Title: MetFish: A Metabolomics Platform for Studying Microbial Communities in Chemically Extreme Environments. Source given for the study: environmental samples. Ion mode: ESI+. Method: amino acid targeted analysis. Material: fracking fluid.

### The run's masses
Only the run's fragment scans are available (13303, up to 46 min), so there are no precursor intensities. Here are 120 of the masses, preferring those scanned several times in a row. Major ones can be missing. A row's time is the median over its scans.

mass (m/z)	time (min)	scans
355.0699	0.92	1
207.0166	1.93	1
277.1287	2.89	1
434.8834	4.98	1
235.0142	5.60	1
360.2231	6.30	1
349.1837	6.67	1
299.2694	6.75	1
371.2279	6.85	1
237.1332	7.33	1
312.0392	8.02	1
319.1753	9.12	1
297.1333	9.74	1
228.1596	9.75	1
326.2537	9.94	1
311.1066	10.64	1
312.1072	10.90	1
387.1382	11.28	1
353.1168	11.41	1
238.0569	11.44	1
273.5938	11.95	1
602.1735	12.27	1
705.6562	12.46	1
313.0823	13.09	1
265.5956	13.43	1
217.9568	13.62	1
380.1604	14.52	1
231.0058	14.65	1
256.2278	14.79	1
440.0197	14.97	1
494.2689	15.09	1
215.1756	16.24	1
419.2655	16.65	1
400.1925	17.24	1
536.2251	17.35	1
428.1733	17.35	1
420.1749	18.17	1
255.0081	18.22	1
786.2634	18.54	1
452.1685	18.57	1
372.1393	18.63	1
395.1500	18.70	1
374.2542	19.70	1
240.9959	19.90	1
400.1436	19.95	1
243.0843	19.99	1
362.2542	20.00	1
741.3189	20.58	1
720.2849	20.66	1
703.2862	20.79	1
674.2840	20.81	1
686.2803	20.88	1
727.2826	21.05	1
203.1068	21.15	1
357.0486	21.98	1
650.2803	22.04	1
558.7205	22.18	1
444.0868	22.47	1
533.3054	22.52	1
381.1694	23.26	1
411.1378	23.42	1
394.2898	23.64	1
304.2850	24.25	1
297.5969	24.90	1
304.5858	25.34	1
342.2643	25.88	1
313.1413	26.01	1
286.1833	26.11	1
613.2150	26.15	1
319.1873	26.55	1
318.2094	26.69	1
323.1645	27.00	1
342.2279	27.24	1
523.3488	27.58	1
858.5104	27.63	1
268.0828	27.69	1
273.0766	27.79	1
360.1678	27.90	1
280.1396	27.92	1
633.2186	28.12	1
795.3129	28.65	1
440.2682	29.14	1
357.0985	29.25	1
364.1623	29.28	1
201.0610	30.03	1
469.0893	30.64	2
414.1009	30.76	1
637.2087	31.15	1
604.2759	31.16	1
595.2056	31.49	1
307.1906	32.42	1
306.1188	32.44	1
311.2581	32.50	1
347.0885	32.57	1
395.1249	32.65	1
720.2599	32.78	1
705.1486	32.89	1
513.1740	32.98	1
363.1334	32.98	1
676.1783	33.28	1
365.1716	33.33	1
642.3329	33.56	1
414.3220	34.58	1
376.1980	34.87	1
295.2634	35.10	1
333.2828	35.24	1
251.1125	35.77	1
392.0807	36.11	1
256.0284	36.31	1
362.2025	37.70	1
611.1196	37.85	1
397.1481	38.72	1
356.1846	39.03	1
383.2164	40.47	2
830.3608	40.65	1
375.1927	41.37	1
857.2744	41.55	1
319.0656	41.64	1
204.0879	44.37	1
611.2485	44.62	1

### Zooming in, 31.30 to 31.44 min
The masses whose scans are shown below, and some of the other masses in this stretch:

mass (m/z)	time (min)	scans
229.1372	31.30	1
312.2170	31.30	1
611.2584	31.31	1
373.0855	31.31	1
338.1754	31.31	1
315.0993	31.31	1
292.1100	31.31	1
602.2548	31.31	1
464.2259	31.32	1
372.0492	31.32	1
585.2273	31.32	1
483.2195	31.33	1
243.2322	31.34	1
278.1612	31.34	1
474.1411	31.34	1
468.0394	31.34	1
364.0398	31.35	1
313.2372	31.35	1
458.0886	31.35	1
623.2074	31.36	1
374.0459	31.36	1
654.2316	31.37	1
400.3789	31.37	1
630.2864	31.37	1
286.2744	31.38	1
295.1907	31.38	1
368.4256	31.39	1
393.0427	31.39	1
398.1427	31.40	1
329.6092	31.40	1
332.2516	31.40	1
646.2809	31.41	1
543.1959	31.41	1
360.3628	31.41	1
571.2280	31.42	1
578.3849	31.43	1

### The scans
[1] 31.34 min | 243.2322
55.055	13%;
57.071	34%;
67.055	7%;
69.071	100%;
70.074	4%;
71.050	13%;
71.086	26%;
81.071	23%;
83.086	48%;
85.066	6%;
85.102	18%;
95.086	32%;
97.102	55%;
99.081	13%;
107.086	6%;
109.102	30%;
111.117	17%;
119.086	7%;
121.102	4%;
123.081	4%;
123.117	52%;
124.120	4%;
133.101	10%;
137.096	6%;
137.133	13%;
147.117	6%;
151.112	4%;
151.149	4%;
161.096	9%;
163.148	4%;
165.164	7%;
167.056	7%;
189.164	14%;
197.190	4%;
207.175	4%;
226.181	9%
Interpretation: Likely formula C15H30O2 ([M+H]+, ion C15H31O2+).
Peaks:
  m/z 197.190 C13H25O+
  m/z 165.164 C12H21+
  m/z 163.148 C12H19+
  m/z 123.117 C9H15+
  m/z 121.102 C9H13+
  m/z 111.117 C8H15+
  m/z 109.102 C8H13+
  m/z 107.086 C8H11+
  m/z 99.081 C6H11O+
  m/z 97.102 C7H13+
  m/z 95.086 C7H11+
  m/z 85.102 C6H13+
  m/z 85.066 C5H9O+
  m/z 83.086 C6H11+
  m/z 81.071 C6H9+
  m/z 71.086 C5H11+
  m/z 71.050 C4H7O+
  m/z 69.071 C5H9+
  m/z 67.055 C5H7+
  m/z 57.071 C4H9+
  m/z 55.055 C4H7+

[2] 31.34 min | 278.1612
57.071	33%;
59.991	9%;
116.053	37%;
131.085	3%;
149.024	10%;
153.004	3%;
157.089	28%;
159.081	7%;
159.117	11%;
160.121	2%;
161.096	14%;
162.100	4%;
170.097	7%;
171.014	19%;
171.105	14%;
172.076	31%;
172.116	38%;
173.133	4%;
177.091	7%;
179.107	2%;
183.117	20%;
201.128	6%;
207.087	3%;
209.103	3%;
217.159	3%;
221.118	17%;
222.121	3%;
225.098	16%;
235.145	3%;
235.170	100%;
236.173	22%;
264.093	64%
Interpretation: Small ions: 57.071 C4H9+. No confident formula. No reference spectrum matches.

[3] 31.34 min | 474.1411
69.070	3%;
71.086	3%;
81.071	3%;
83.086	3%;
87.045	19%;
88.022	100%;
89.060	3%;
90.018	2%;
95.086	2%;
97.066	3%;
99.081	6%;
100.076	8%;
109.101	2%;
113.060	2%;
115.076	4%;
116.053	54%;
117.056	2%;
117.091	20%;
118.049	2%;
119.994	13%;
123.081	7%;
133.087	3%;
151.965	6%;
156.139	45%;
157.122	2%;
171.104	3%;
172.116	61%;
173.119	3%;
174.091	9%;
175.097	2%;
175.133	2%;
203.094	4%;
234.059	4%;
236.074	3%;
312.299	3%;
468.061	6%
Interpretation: Small ions: 123.081 C8H11O+, 117.091 C6H13O2+, 100.076 C5H10NO+, 99.081 C6H11O+, 87.045 C4H7O2+. Tentative formulas, best first: C24H28NO5S2+, score 0.09. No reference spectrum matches.

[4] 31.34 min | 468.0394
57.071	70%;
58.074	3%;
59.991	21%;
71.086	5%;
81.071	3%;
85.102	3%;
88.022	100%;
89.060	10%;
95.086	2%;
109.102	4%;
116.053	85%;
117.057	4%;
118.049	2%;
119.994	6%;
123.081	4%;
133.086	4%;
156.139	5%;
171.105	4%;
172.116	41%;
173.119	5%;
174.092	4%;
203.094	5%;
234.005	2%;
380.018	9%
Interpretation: Small ions: 89.060 C4H9O2+, 57.071 C4H9+. Tentative formulas, best first: C14H20N3O9P2S+, score 0.36. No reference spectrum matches.

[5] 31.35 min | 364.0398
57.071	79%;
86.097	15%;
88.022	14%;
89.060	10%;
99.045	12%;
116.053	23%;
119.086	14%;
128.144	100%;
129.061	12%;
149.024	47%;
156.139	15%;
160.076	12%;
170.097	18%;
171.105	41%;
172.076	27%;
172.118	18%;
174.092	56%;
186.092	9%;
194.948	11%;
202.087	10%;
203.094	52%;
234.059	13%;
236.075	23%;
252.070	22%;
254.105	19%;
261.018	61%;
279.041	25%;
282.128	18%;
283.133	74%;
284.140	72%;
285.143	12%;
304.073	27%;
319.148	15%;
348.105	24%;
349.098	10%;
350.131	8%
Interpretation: Small ions: 128.144 C8H18N+, 119.086 C9H11+, 99.045 C5H7O2+, 89.060 C4H9O2+, 86.097 C5H12N+, 57.071 C4H9+. Often a marker: 86.097 (leucine or isoleucine immonium); isomers are possible. No confident formula. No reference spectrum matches.

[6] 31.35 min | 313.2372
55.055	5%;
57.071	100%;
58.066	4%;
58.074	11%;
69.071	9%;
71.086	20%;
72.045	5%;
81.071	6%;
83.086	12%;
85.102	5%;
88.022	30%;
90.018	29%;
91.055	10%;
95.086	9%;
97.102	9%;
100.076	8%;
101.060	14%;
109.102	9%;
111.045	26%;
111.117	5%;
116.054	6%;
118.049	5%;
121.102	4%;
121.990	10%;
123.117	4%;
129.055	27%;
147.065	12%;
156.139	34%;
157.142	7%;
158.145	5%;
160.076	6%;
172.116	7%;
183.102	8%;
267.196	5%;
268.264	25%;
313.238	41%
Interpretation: Best ion formula, uncertain: C18H33O4+.
Peaks:
  m/z 313.238 C18H33O4+ (precursor)
  m/z 183.102 C10H15O3+
  m/z 147.065 C6H11O4+
  m/z 129.055 C6H9O3+
  m/z 123.117 C9H15+
  m/z 121.102 C9H13+
  m/z 111.117 C8H15+
  m/z 111.045 C6H7O2+
  m/z 109.102 C8H13+
  m/z 101.060 C5H9O2+
  m/z 97.102 C7H13+
  m/z 95.086 C7H11+
  m/z 91.055 C7H7+
  m/z 85.102 C6H13+
  m/z 83.086 C6H11+
  m/z 81.071 C6H9+
  m/z 71.086 C5H11+
  m/z 69.071 C5H9+
  m/z 57.071 C4H9+
  m/z 55.055 C4H7+

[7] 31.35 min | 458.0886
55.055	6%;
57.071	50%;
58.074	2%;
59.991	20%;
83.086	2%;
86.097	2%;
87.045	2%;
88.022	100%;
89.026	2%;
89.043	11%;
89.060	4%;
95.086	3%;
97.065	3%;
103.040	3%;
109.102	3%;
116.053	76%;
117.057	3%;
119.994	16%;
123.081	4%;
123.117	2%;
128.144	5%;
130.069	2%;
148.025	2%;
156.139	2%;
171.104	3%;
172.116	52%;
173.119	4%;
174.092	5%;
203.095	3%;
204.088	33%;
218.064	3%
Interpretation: Small ions: 128.144 C8H18N+, 57.071 C4H9+, 55.055 C4H7+. Tentative formulas, best first: C20H21NNaO8S+, score 0.37. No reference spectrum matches.

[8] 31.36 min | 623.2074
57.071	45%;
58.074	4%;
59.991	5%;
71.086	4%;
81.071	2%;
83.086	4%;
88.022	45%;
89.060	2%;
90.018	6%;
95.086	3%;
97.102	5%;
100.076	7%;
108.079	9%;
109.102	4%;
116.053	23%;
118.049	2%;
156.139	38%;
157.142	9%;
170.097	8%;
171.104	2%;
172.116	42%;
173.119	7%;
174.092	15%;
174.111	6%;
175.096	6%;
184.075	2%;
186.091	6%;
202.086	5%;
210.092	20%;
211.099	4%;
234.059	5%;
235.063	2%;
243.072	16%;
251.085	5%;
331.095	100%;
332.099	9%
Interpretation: Small ions: 100.076 C5H10NO+, 57.071 C4H9+. No confident formula. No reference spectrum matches.

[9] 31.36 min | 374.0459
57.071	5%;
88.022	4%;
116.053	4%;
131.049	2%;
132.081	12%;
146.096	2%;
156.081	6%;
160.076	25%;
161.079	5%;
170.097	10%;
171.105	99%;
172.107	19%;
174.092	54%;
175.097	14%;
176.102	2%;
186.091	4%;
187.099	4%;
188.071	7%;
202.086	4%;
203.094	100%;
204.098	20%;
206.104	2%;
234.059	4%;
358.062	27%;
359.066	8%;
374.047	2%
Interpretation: Small ions: 156.081 C11H10N+, 132.081 C9H10N+. No confident formula. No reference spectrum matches.

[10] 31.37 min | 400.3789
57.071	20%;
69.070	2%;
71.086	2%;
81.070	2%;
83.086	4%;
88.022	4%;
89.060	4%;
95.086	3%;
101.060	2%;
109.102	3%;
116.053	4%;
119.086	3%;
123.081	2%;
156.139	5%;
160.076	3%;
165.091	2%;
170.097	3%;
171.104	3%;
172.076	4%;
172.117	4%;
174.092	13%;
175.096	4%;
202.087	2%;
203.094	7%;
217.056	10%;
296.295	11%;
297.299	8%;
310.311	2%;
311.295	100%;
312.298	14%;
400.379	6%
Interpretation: The ion is C24H50NO3+.
Peaks:
  m/z 400.379 C24H50NO3+ (precursor)
  m/z 311.295 C20H39O2+
  m/z 156.139 C9H18NO+
  m/z 57.071 C4H9+
Candidates for C24H50NO3 [M]+, with the chance of each:
  2-hydroxyethyl-dimethyl-(2-octadecanoyloxyethyl)azanium, CCCCCCCCCCCCCCCCCC(=O)OCC[N+](C)(C)CCO 0.37
  none of these 0.63

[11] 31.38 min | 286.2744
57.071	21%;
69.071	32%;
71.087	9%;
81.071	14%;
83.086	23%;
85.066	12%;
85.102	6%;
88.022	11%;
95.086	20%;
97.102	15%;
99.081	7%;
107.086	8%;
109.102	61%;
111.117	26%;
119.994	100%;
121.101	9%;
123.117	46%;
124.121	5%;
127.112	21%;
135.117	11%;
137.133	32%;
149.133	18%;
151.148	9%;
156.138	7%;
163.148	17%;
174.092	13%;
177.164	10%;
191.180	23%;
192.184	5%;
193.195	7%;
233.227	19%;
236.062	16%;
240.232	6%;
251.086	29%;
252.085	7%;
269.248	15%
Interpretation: Likely formula C17H32O2 ([M+NH4]+, ion C17H36NO2+).
Peaks:
  m/z 269.248 C17H33O2+
  m/z 233.227 C17H29+
  m/z 193.195 C14H25+
  m/z 191.180 C14H23+
  m/z 156.138 C9H18NO+
  m/z 151.148 C11H19+
  m/z 149.133 C11H17+
  m/z 137.133 C10H17+
  m/z 135.117 C10H15+
  m/z 127.112 C8H15O+
  m/z 123.117 C9H15+
  m/z 121.101 C9H13+
  m/z 111.117 C8H15+
  m/z 109.102 C8H13+
  m/z 107.086 C8H11+
  m/z 99.081 C6H11O+
  m/z 97.102 C7H13+
  m/z 95.086 C7H11+
  m/z 85.102 C6H13+
  m/z 85.066 C5H9O+
  m/z 83.086 C6H11+
  m/z 81.071 C6H9+
  m/z 71.087 C5H11+
  m/z 69.071 C5H9+
  m/z 57.071 C4H9+

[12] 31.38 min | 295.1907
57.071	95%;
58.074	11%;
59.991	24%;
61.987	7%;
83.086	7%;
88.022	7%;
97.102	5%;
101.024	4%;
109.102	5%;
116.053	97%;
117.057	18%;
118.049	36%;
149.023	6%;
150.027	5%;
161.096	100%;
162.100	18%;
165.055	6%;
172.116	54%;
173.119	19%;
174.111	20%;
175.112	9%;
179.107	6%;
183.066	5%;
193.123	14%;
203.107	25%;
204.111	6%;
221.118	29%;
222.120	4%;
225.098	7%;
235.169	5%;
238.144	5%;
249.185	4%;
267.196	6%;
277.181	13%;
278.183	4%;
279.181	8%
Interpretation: Likely formula C17H26O4 ([M+H]+, ion C17H27O4+). Some main peaks are unassigned, so the spectrum may be mixed.

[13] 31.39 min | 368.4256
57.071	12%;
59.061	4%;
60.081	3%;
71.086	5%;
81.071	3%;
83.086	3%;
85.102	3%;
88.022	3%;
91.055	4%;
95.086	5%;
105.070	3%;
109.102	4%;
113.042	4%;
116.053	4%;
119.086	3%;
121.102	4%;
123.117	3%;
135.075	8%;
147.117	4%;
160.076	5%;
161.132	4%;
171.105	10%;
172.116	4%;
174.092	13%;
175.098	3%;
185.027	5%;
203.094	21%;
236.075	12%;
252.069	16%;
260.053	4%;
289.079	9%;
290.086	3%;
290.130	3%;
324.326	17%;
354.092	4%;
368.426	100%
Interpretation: Small ions: 123.117 C9H15+, 121.102 C9H13+, 119.086 C9H11+, 109.102 C8H13+, 105.070 C8H9+, 95.086 C7H11+, 91.055 C7H7+, 85.102 C6H13+, 83.086 C6H11+, 81.071 C6H9+, 71.086 C5H11+, 60.081 C3H10N+, 59.061 C2H7N2+, 57.071 C4H9+. Often a marker: 91.055 (benzyl or tropylium); isomers are possible. No confident formula. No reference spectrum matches.

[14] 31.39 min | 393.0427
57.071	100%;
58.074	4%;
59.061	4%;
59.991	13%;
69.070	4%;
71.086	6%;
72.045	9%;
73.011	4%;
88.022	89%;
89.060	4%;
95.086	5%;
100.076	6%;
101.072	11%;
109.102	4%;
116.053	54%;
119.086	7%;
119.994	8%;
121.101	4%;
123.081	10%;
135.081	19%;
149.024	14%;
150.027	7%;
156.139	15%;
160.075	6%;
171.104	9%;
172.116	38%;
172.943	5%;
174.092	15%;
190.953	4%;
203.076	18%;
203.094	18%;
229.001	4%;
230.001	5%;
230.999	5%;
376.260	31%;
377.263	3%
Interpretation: Small ions: 123.081 C8H11O+, 119.086 C9H11+, 101.072 C4H9N2O+, 100.076 C5H10NO+, 72.045 C3H6NO+, 71.086 C5H11+, 57.071 C4H9+. Tentative formulas, best first: C13H17N2O8S2+, score 0.40. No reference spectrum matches.

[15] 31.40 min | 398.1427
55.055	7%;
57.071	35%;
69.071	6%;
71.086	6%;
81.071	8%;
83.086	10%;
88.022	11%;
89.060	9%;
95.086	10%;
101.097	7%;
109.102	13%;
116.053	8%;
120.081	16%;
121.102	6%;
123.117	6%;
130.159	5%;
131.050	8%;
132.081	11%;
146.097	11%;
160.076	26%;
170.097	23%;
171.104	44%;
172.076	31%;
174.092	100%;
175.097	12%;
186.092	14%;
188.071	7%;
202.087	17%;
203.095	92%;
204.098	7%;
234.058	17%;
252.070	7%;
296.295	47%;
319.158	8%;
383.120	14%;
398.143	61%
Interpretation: Likely formula C22H23NO4S ([M+H]+, ion C22H24NO4S+).
Peaks:
  m/z 398.143 C22H24NO4S+ (precursor)
  m/z 383.120 C21H21NO4S+•
  m/z 252.070 C12H14NO3S+
  m/z 203.095 C12H13NO2+•
  m/z 202.087 C12H12NO2+
  m/z 188.071 C11H10NO2+
  m/z 186.092 C12H12NO+
  m/z 172.076 C11H10NO+
  m/z 160.076 C10H10NO+
  m/z 146.097 C10H12N+
  m/z 132.081 C9H10N+
  m/z 131.050 C9H7O+
  m/z 123.117 C9H15+
  m/z 121.102 C9H13+
  m/z 120.081 C8H10N+
  m/z 116.053 C5H10NS+
  m/z 109.102 C8H13+
  m/z 101.097 C6H13O+
  m/z 95.086 C7H11+
  m/z 88.022 C3H6NS+
  m/z 83.086 C6H11+
  m/z 81.071 C6H9+
  m/z 71.086 C5H11+
  m/z 69.071 C5H9+
  m/z 57.071 C4H9+
  m/z 55.055 C4H7+

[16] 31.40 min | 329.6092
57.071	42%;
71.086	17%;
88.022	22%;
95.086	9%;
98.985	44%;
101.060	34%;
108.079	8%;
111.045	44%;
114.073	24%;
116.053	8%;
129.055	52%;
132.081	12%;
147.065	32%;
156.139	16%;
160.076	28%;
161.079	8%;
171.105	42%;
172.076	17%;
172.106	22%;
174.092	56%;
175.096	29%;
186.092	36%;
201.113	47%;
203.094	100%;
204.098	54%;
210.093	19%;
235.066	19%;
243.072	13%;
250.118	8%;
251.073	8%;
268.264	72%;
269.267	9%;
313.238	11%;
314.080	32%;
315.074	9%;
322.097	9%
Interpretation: Small ions: 111.045 C6H7O2+, 101.060 C5H9O2+, 95.086 C7H11+, 71.086 C5H11+, 57.071 C4H9+. No confident formula. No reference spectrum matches.

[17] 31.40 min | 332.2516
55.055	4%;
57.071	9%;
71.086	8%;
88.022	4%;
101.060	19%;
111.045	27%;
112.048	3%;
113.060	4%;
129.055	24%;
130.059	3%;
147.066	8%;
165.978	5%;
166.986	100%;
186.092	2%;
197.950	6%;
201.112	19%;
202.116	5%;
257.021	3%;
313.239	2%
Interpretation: Small ions: 111.045 C6H7O2+, 101.060 C5H9O2+, 71.086 C5H11+, 57.071 C4H9+. No confident formula. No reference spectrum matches.

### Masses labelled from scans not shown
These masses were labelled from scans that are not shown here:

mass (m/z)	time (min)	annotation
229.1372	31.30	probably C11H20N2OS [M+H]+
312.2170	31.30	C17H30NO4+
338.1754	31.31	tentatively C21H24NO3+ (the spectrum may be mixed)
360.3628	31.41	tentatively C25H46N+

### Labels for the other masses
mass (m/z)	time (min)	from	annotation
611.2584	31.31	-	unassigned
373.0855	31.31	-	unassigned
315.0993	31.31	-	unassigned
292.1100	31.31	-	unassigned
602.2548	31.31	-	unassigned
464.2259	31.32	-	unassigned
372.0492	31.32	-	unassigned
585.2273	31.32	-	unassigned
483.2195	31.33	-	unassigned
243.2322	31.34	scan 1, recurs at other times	probably C15H30O2 [M+H]+ (perhaps background, or a peak's tail)
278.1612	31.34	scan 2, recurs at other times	unassigned (perhaps background, or a peak's tail)
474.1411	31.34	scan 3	unassigned
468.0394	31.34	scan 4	unassigned
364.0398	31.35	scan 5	unassigned
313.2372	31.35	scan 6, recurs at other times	tentatively C18H33O4+ (perhaps background, or a peak's tail)
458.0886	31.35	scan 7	unassigned
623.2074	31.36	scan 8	unassigned
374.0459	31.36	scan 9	unassigned
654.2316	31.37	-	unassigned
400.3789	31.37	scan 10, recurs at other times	C24H50NO3+ (perhaps background, or a peak's tail)
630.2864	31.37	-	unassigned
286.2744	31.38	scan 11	probably C17H32O2 [M+NH4]+
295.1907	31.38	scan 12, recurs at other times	probably C17H26O4 [M+H]+ (the spectrum may be mixed) (perhaps background, or a peak's tail)
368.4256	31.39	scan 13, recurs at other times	unassigned (perhaps background, or a peak's tail)
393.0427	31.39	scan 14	unassigned
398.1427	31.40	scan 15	probably C22H23NO4S [M+H]+
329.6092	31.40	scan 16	unassigned
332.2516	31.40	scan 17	unassigned
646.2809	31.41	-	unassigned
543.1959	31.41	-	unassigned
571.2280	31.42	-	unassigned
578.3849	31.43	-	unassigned